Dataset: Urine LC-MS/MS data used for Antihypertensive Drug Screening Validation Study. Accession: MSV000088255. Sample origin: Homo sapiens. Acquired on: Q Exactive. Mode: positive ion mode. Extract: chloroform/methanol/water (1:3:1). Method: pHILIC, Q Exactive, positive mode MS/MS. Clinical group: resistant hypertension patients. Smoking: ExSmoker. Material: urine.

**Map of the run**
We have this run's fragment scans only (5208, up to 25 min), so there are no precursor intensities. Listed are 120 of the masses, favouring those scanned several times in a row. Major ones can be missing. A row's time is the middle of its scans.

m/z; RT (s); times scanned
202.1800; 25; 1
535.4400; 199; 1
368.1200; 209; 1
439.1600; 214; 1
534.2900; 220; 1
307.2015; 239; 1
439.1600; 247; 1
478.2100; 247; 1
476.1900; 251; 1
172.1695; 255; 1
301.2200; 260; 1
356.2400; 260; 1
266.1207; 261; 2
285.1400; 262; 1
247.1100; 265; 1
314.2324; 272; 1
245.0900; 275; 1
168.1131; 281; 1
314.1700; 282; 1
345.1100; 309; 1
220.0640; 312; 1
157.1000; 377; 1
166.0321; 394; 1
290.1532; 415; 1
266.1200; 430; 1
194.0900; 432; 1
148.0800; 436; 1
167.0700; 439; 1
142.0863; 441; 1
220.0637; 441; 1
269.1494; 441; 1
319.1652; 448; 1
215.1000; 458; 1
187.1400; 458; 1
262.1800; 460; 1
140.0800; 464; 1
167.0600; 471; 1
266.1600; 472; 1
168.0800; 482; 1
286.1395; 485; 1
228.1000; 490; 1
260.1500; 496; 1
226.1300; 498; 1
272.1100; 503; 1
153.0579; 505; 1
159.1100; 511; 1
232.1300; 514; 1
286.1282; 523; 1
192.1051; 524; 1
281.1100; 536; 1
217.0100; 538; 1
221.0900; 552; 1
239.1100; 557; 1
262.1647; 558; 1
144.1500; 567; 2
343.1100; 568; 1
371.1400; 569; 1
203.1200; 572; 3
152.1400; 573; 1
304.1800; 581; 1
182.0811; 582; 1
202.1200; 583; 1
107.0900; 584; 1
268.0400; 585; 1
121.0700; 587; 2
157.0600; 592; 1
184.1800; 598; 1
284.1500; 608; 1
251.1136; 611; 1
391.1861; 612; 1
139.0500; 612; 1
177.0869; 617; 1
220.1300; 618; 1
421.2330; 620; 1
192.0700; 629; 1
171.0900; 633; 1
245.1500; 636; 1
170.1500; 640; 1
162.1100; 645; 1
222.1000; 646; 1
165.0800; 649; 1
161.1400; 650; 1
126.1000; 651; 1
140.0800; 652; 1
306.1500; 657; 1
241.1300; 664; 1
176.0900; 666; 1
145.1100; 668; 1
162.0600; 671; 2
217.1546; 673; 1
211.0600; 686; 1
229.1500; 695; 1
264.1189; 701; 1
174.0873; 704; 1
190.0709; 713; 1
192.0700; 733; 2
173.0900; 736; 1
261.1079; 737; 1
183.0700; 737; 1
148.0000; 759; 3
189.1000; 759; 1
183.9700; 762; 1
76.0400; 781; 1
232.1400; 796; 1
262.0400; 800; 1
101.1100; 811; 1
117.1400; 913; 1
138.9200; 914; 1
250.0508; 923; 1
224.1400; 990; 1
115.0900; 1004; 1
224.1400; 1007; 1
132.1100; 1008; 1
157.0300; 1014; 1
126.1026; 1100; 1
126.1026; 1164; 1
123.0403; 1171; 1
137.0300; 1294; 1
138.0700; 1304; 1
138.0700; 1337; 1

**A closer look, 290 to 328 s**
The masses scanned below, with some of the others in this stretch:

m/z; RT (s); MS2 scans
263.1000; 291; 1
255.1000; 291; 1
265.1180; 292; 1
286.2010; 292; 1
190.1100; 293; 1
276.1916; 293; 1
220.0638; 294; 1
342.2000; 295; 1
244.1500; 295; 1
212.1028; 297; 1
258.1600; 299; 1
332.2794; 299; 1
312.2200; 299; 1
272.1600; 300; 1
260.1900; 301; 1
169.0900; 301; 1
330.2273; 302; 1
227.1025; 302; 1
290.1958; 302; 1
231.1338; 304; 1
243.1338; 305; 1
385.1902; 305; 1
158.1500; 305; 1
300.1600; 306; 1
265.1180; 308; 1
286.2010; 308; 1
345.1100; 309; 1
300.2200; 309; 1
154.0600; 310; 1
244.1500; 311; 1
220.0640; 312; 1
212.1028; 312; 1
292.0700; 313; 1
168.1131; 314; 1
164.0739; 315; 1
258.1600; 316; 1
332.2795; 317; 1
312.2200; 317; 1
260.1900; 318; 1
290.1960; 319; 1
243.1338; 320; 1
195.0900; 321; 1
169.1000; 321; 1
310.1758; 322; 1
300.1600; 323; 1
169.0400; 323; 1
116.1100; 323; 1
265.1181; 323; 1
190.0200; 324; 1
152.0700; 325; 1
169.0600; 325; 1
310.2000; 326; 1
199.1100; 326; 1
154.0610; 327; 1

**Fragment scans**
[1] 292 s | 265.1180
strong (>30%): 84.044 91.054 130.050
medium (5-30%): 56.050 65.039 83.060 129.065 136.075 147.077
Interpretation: Putatively Phenylacetylglutamine (C13H16N2O4, [M+H]+): c1ccc(CC(=O)NC(CCC(N)=O)C(=O)O)cc1. Belongs to Organic acids and derivatives > Carboxylic acids and derivatives.
Annotated peaks: 56.050 C3H6N+; 83.060 C4H7N2+; 84.044 C4H6NO+; 91.054 C7H7+ benzyl/tropylium; 129.065 C5H9N2O2+; 130.050 C5H8NO3+ (*C(CCC(N)=O)C(=O)O); 136.075 C8H10NO+ (*NC(=O)Cc1ccccc1); 147.077 C5H11N2O3+ (*NC(CCC(N)=O)C(=O)O)

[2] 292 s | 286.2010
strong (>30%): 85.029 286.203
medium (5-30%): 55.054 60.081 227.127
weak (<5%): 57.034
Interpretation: C15H27NO4, seen as [M+H]+: CAR 8:1. Compound class: acylcarnitine.
Annotated peaks: 55.054 C4H7+; 60.081 C3H10N+; 85.029 C4H5O2+; 227.127 C12H19O4+ (loss of C3H9N); 286.203 C15H28NO4+ precursor

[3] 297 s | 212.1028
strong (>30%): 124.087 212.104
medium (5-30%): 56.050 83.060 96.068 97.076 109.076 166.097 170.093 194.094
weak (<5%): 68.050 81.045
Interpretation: Level 3: C9H13N3O3 | [M+H]+ | N-Acetyl-3-methylhistidine or isomer | CC(=O)NC(Cc1cncn1C)C(=O)O. Belongs to Organic acids and derivatives > Carboxylic acids and derivatives.
Annotated peaks: 83.060 C4H7N2+; 97.076 C5H9N2+; 109.076 C6H9N2+; 124.087 C6H10N3+ (loss of C3H4O3); 166.097 C8H12N3O+ (loss of CH2O2); 170.093 C7H12N3O2+ (loss of C2H2O); 212.104 C9H14N3O3+ precursor

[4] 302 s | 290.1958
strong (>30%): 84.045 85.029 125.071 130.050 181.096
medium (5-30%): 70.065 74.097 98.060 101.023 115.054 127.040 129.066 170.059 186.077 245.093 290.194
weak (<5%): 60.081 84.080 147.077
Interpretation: Fragments are those of a acylcarnitine. Mass fits CAR 7:0;O, C14H27NO5, as [M+H]+. Only the carbons, unsaturation and extra oxygens of the chain are known.
Annotated peaks: 60.081 C3H10N+; 70.065 C4H8N+; 74.097 C4H12N+; 84.045 C4H6NO+; 84.080 C5H10N+; 85.029 C4H5O2+; 98.060 C5H8NO+; 101.023 C4H5O3+; 115.054 C9H7+; 127.040 C6H7O3+; 130.050 C5H8NO3+; 290.194 C14H28NO5+ precursor

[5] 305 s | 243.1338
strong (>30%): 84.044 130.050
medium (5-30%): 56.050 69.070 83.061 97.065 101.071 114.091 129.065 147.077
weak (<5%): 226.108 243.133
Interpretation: [M+H]+ of C11H18N2O4; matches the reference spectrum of CCCC=CC(=O)NC(CCC(N)=O)C(=O)O.
Annotated peaks: 69.070 C5H9+ (*C=CCCC); 83.061 C4H7N2+; 84.044 C4H6NO+; 97.065 C6H9O+ (*C(=O)C=CCCC); 101.071 C4H9N2O+; 114.091 C6H12NO+ (*NC(=O)C=CCCC); 129.065 C5H9N2O2+; 130.050 C5H8NO3+ (*C(CCC(N)=O)C(=O)O); 147.077 C5H11N2O3+ (*NC(CCC(N)=O)C(=O)O); 226.108 C11H16NO4+ (loss of NH3); 243.133 C11H19N2O4+ precursor

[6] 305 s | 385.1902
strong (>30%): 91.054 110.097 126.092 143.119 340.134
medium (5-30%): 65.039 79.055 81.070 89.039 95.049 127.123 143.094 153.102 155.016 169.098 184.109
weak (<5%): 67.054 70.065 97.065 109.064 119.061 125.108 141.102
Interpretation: Low-mass fragments fit 169.098 C8H13N2O2+, 153.102 C8H13N2O+, 127.123 C7H15N2+, 126.092 C7H12NO+, 95.049 C6H7O+, 91.054 C7H7+, 89.039 C7H5+, 81.070 C6H9+, 79.055 C6H7+, 65.039 C5H5+.

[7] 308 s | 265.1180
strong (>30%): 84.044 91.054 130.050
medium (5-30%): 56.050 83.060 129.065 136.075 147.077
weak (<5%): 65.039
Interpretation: Putatively Phenylacetylglutamine (C13H16N2O4, [M+H]+): NC(=O)CCC(NC(=O)Cc1ccccc1)C(=O)O. Compound class: Carboxylic acids and derivatives.
Annotated peaks: 56.050 C3H6N+; 65.039 C5H5+; 83.060 C4H7N2+; 84.044 C4H6NO+; 91.054 C7H7+ benzyl/tropylium; 129.065 C5H9N2O2+; 130.050 C5H8NO3+ (*C(CCC(N)=O)C(=O)O); 136.075 C8H10NO+ (*NC(=O)Cc1ccccc1); 147.077 C5H11N2O3+ (*NC(CCC(N)=O)C(=O)O)

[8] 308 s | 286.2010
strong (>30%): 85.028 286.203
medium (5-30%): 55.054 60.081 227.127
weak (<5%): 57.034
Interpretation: Lipid CAR 8:1 (C15H27NO4, [M+H]+), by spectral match. Belongs to acylcarnitine.
Annotated peaks: 55.054 C4H7+; 60.081 C3H10N+; 85.028 C4H5O2+; 227.127 C12H19O4+ (loss of C3H9N); 286.203 C15H28NO4+ precursor

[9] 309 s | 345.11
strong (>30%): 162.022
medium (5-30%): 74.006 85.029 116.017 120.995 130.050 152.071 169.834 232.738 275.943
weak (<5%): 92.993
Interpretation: Low-mass fragments fit 130.050 C5H8NO3+, 85.029 C4H5O2+.

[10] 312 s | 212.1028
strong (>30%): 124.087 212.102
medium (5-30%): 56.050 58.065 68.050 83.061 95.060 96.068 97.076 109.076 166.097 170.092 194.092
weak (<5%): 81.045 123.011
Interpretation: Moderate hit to N-Acetyl-3-methylhistidine, CC(=O)NC(Cc1cncn1C)C(=O)O; C9H13N3O3 as [M+H]+. The formula is firmer than the structure. (Organic acids and derivatives > Carboxylic acids and derivatives).
Annotated peaks: 83.061 C4H7N2+; 95.060 C5H7N2+; 97.076 C5H9N2+; 109.076 C6H9N2+; 124.087 C6H10N3+ (loss of C3H4O3); 166.097 C8H12N3O+ (loss of CH2O2); 170.092 C7H12N3O2+ (loss of C2H2O); 194.092 C9H12N3O2+ (loss of H2O); 212.102 C9H14N3O3+ precursor

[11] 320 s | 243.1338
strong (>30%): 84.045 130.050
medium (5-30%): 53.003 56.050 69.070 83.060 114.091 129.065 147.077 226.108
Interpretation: C11H18N2O4, [M+H]+, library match (level 2). SMILES N(C(=O)C=CCCC)C(CCC(N)=O)C(=O)O.
Annotated peaks: 69.070 C5H9+ (*C=CCCC); 83.060 C4H7N2+; 84.045 C4H6NO+; 114.091 C6H12NO+ (*NC(=O)C=CCCC); 129.065 C5H9N2O2+; 130.050 C5H8NO3+ (*C(CCC(N)=O)C(=O)O); 147.077 C5H11N2O3+ (*NC(CCC(N)=O)C(=O)O); 226.108 C11H16NO4+ (loss of NH3)

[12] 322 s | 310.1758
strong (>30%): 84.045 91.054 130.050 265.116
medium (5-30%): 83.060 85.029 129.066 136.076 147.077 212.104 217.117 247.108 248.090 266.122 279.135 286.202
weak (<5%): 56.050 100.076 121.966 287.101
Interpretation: Low-mass fragments fit 147.077 C5H11N2O3+, 136.076 C8H10NO+, 130.050 C5H8NO3+, 129.066 C5H9N2O2+, 91.054 C7H7+, 85.029 C4H5O2+, 84.045 C4H6NO+, 83.060 C4H7N2+.

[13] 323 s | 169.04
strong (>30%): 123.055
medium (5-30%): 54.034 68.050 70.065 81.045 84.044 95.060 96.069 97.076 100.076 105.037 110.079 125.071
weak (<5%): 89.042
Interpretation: Low-mass fragments fit 95.060 C5H7N2+.

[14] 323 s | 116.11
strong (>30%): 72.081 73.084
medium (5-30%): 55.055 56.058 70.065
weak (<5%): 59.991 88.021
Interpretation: No confident match or formula.

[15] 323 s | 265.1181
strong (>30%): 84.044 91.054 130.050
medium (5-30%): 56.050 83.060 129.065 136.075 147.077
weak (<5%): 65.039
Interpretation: Level 2: Phenylacetylglutamine | C13H16N2O4 | [M+H]+ | NC(=O)CCC(NC(=O)Cc1ccccc1)C(=O)O. Compound class: Organic acids and derivatives / Carboxylic acids and derivatives.
Annotated peaks: 56.050 C3H6N+; 65.039 C5H5+; 83.060 C4H7N2+; 84.044 C4H6NO+; 91.054 C7H7+ benzyl/tropylium; 129.065 C5H9N2O2+; 130.050 C5H8NO3+ (*C(CCC(N)=O)C(=O)O); 136.075 C8H10NO+ (*NC(=O)Cc1ccccc1); 147.077 C5H11N2O3+ (*NC(CCC(N)=O)C(=O)O)

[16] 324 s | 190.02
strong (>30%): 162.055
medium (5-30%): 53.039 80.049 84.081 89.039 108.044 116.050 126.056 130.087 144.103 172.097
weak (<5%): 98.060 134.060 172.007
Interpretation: Low-mass fragments fit 116.050 C8H6N+.

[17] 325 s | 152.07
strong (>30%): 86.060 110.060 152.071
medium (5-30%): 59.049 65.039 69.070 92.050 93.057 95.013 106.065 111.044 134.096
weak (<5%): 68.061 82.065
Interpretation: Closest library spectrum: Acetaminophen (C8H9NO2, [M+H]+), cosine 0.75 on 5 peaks; too weak to name it. Low-mass fragments fit 111.044 C6H7O2+, 110.060 C6H8NO+, 106.065 C7H8N+, 95.013 C5H3O2+, 92.050 C6H6N+, 86.060 C4H8NO+, 69.070 C5H9+, 65.039 C5H5+, 59.049 C3H7O+.

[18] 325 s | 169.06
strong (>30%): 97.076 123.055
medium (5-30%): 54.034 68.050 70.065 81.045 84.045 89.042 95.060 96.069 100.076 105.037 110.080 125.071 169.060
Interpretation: Low-mass fragments fit 125.071 C6H9N2O+, 123.055 C6H7N2O+, 100.076 C5H10NO+, 97.076 C5H9N2+, 95.060 C5H7N2+, 84.045 C4H6NO+, 81.045 C4H5N2+, 70.065 C4H8N+, 68.050 C4H6N+, 54.034 C3H4N+.

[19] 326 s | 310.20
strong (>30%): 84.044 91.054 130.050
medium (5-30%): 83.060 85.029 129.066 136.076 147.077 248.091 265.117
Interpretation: Low-mass fragments fit 136.076 C8H10NO+, 130.050 C5H8NO3+, 91.054 C7H7+, 85.029 C4H5O2+, 84.044 C4H6NO+, 83.060 C4H7N2+.

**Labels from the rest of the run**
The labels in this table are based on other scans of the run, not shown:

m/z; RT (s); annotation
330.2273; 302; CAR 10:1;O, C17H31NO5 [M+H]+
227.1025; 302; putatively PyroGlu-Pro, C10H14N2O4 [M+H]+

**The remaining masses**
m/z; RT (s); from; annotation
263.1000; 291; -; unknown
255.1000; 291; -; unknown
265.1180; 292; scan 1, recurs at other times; putatively Phenylacetylglutamine, C13H16N2O4 [M+H]+ (perhaps background, or a peak's tail)
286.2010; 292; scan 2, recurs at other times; putatively CAR 8:1, C15H27NO4 [M+H]+ (perhaps background, or a peak's tail)
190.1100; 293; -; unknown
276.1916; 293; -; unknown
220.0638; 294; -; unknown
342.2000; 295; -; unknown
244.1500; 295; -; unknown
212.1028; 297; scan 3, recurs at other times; tentatively N-Acetyl-3-methylhistidine or an isomer, C9H13N3O3 [M+H]+ (perhaps background, or a peak's tail)
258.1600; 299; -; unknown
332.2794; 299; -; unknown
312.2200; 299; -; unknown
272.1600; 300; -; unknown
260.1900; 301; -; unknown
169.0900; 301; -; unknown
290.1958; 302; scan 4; CAR 7:0;O, C14H27NO5 [M+H]+
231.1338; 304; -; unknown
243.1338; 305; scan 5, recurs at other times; putatively CCCC=CC(=O)NC(CCC(N)=O)C(=O)O, C11H18N2O4 [M+H]+ (perhaps background, or a peak's tail)
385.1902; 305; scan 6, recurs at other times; unknown (perhaps background, or a peak's tail)
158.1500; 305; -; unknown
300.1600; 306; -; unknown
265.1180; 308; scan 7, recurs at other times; putatively Phenylacetylglutamine, C13H16N2O4 [M+H]+ (perhaps background, or a peak's tail)
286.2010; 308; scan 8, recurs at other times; putatively CAR 8:1, C15H27NO4 [M+H]+ (perhaps background, or a peak's tail)
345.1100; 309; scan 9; unknown
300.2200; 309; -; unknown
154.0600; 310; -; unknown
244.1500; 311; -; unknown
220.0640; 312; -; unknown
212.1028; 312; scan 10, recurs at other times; tentatively N-Acetyl-3-methylhistidine or an isomer, C9H13N3O3 [M+H]+ (perhaps background, or a peak's tail)
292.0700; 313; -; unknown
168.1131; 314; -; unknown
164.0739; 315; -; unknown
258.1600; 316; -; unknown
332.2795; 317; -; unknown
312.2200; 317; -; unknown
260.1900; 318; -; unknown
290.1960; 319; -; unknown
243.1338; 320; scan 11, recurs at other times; putatively CCCC=CC(=O)NC(CCC(N)=O)C(=O)O, C11H18N2O4 [M+H]+ (perhaps background, or a peak's tail)
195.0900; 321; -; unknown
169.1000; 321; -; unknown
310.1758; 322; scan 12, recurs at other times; unknown (perhaps background, or a peak's tail)
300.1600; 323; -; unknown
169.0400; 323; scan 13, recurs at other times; unknown (perhaps background, or a peak's tail)
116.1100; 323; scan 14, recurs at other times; unknown (perhaps background, or a peak's tail)
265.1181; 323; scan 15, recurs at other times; putatively Phenylacetylglutamine, C13H16N2O4 [M+H]+ (perhaps background, or a peak's tail)
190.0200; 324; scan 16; unknown
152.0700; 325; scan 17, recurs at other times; unknown (perhaps background, or a peak's tail)
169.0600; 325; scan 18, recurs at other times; unknown (perhaps background, or a peak's tail)
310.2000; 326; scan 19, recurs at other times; unknown (perhaps background, or a peak's tail)
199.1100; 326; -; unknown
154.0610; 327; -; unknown